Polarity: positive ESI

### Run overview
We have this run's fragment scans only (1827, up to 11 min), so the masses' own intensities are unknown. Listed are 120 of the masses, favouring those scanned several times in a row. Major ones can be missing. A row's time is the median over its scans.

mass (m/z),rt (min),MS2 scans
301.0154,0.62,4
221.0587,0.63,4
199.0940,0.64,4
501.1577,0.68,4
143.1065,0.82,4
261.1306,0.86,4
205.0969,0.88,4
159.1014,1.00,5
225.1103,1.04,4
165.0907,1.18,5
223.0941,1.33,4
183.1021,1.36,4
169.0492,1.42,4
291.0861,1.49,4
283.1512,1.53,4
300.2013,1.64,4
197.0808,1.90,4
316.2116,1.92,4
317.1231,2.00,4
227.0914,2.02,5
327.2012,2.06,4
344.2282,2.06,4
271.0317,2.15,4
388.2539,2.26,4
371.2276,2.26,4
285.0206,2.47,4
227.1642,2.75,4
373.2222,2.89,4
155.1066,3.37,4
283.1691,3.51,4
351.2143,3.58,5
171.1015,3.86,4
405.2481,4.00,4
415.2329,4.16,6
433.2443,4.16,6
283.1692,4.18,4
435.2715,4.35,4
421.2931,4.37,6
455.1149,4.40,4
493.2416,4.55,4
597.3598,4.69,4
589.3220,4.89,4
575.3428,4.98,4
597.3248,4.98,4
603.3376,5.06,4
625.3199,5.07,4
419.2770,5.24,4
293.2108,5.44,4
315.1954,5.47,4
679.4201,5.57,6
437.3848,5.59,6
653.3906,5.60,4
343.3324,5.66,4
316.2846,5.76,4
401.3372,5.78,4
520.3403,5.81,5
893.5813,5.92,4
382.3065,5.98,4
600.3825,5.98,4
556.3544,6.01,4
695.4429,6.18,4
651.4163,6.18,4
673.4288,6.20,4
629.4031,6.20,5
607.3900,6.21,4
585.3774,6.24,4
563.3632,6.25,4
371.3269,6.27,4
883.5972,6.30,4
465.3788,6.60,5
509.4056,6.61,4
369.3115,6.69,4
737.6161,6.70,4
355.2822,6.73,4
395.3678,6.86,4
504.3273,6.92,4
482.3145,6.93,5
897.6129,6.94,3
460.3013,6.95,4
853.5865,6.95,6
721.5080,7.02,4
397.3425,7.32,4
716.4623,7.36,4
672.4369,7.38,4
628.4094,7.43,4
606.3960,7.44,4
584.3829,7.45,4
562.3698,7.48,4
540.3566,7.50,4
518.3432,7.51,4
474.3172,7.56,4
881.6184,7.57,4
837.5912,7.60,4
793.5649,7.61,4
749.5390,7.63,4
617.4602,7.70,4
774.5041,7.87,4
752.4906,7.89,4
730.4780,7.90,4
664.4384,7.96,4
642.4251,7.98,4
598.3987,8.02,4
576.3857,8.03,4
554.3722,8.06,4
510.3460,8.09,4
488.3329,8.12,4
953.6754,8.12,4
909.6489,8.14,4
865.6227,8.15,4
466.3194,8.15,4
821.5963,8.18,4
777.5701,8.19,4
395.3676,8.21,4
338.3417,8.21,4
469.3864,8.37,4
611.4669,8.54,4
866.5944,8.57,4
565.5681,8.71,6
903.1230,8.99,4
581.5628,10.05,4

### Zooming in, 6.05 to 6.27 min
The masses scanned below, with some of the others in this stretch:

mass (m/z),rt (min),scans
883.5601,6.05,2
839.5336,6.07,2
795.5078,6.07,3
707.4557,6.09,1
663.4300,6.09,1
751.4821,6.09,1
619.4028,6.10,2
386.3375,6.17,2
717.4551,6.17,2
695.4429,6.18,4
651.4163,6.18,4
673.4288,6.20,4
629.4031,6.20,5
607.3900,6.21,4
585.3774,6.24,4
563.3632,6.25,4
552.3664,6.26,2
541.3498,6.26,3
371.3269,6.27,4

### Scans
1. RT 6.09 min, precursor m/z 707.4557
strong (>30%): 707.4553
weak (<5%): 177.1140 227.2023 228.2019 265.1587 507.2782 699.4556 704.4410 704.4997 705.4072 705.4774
Tentative composition C34H68NaO13+. This scan alone may not settle the call.

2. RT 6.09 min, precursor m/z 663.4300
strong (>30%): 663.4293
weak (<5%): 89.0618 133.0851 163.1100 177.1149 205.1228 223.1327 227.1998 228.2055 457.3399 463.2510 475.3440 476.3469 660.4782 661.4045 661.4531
Tentative composition C32H64NaO12+. Another ion of the same compound would help confirm this.

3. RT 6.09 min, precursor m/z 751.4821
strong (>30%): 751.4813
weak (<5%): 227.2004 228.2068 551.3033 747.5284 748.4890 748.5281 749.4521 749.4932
Tentative composition C36H72NaO14+.

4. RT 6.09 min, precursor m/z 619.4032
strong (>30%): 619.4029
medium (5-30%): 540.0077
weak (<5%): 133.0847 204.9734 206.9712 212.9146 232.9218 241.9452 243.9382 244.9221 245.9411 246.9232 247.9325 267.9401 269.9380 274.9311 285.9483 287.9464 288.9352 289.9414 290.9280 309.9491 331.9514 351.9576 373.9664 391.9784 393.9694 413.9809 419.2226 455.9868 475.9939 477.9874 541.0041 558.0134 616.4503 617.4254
Tentative composition C30H60NaO11+. This scan alone may not settle the call.

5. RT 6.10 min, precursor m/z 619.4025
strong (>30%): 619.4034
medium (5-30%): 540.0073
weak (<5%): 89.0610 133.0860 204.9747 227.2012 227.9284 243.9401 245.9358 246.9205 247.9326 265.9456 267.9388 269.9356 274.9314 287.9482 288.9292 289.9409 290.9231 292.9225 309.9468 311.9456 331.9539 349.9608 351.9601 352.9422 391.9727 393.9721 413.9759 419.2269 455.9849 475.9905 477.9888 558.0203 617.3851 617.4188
Tentative composition C30H60NaO11+. This scan alone may not settle the call.

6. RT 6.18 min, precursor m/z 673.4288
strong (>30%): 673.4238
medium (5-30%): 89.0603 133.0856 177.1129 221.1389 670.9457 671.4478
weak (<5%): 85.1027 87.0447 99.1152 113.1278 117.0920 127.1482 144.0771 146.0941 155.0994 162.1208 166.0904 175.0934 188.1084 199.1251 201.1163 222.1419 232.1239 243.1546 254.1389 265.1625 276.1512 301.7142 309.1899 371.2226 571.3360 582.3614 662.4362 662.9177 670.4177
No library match. Formula: undetermined. By mass alone: 127.1482 C9H19+, 89.0603 C4H9O2+.

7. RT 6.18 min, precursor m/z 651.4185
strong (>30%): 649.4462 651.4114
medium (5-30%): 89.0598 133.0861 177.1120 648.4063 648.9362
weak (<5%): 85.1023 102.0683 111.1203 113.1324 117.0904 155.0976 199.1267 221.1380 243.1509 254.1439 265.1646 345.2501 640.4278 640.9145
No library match. Formula: undetermined. By mass alone: 113.1324 C8H17+, 89.0598 C4H9O2+.

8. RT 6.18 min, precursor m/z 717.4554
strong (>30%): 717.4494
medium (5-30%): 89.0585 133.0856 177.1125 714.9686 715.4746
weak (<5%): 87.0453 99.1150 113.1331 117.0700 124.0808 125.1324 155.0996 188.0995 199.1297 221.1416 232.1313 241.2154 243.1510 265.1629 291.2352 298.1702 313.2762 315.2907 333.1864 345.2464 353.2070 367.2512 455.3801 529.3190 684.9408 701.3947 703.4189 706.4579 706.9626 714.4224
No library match. Formula: undetermined. By mass alone: 125.1324 C9H17+.

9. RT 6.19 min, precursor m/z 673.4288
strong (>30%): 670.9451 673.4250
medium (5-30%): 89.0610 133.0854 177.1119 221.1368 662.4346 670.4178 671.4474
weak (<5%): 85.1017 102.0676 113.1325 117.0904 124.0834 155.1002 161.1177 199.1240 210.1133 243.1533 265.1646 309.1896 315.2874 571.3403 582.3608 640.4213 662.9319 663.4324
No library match. Formula: undetermined. By mass alone: 113.1325 C8H17+, 85.1017 C6H13+.

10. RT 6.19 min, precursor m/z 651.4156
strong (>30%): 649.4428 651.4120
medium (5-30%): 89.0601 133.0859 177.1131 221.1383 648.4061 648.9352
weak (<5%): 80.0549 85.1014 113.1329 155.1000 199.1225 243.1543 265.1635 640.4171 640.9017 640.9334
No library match. Formula: undetermined. By mass alone: 89.0601 C4H9O2+, 85.1014 C6H13+.

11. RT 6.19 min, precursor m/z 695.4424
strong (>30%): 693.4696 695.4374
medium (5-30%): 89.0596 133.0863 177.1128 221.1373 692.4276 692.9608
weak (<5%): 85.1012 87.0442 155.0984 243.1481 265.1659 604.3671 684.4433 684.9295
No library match. Formula: undetermined. By mass alone: 89.0596 C4H9O2+, 85.1012 C6H13+.

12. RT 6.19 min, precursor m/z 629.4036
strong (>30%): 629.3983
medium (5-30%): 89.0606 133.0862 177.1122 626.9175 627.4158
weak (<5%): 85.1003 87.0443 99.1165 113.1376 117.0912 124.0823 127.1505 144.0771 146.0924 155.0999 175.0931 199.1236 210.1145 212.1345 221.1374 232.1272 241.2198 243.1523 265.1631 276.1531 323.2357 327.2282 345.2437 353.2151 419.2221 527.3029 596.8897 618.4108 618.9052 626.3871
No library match. Formula: undetermined. By mass alone: 117.0912 C6H13O2+, 99.1165 C7H15+, 87.0443 C4H7O2+, 85.1003 C6H13+.

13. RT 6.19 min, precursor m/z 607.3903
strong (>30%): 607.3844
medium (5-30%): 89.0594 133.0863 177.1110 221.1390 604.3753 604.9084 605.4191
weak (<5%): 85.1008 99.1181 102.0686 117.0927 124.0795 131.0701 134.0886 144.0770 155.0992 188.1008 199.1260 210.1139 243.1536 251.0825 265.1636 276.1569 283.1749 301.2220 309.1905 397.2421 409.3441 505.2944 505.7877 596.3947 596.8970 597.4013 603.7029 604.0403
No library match. Formula: undetermined. By mass alone: 131.0701 C6H11O3+, 89.0594 C4H9O2+, 85.1008 C6H13+.

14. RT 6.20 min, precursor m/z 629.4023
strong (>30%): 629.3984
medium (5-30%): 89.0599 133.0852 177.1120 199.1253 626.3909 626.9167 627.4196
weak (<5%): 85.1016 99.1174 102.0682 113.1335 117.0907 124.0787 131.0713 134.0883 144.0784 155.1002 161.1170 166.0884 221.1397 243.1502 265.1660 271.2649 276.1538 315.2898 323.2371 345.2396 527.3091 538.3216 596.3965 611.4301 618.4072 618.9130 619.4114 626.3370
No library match. Formula: undetermined. By mass alone: 161.1170 C8H17O3+, 117.0907 C6H13O2+, 99.1174 C7H15+, 89.0599 C4H9O2+, 85.1016 C6H13+.

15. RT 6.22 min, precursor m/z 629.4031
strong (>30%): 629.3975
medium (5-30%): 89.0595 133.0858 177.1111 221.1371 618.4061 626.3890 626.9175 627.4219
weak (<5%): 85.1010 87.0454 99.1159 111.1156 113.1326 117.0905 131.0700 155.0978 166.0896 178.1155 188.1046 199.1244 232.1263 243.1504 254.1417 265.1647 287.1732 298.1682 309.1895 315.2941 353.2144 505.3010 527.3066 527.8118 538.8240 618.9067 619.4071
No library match. Formula: undetermined. By mass alone: 113.1326 C8H17+, 89.0595 C4H9O2+, 85.1010 C6H13+.

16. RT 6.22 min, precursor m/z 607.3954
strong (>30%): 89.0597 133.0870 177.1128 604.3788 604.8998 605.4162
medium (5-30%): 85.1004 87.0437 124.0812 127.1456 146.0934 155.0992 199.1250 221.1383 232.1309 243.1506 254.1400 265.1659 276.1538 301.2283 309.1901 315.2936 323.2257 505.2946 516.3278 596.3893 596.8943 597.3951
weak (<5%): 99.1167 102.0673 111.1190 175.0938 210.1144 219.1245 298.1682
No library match. Formula: undetermined. By mass alone: 89.0597 C4H9O2+, 87.0437 C4H7O2+, 85.1004 C6H13+.

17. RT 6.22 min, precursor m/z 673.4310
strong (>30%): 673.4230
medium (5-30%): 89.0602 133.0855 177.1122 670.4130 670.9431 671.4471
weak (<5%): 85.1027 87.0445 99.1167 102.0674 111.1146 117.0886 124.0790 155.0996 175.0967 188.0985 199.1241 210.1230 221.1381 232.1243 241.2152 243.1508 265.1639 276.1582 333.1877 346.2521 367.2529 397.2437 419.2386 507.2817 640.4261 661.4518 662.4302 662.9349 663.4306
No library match. Formula: undetermined. By mass alone: 99.1167 C7H15+, 89.0602 C4H9O2+, 87.0445 C4H7O2+.

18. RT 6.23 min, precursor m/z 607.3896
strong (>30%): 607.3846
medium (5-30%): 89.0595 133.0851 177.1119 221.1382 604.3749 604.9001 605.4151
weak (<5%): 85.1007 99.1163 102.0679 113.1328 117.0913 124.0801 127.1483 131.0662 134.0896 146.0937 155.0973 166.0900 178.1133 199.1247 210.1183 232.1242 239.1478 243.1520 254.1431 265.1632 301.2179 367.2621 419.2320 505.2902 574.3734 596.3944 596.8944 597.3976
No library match. Formula: undetermined. By mass alone: 127.1483 C9H19+, 117.0913 C6H13O2+, 113.1328 C8H17+, 99.1163 C7H15+, 89.0595 C4H9O2+, 85.1007 C6H13+.

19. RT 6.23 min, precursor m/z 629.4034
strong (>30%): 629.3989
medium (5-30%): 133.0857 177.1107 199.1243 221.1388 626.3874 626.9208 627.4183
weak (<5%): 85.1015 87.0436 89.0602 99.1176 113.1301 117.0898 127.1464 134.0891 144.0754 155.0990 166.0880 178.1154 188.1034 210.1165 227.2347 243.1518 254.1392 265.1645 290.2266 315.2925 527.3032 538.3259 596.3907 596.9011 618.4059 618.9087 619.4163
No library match. Formula: undetermined. By mass alone: 89.0602 C4H9O2+, 87.0436 C4H7O2+, 85.1015 C6H13+.

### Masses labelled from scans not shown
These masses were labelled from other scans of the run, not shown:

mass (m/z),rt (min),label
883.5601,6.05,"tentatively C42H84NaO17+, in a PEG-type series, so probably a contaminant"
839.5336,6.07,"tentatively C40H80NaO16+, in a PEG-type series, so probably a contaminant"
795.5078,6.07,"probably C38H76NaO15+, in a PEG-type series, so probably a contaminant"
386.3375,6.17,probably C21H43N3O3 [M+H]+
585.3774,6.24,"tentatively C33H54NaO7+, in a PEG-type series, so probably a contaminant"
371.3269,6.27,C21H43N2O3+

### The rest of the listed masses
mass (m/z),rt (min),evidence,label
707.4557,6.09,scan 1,"tentatively C34H68NaO13+, in a PEG-type series, so probably a contaminant"
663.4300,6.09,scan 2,"tentatively C32H64NaO12+, in a PEG-type series, so probably a contaminant"
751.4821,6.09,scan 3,"tentatively C36H72NaO14+, in a PEG-type series, so probably a contaminant"
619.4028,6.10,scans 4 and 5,"tentatively C30H60NaO11+, in a PEG-type series, so probably a contaminant"
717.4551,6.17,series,"probably an ethoxylated polymer, in a series 44.026 Da apart in neutral mass"
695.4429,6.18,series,"probably an ethoxylated polymer, in a series 44.026 Da apart in neutral mass"
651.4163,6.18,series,"probably an ethoxylated polymer, in a series 44.026 Da apart in neutral mass"
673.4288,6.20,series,"probably an ethoxylated polymer, in a series 44.026 Da apart in neutral mass"
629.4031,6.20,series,"probably an ethoxylated polymer, in a series 44.026 Da apart in neutral mass"
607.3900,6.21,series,"probably an ethoxylated polymer, in a series 44.026 Da apart in neutral mass"
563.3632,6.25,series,"probably an ethoxylated polymer, in a series 44.026 Da apart in neutral mass"
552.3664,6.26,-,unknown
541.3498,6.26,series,"probably an ethoxylated polymer, in a series 44.026 Da apart in neutral mass"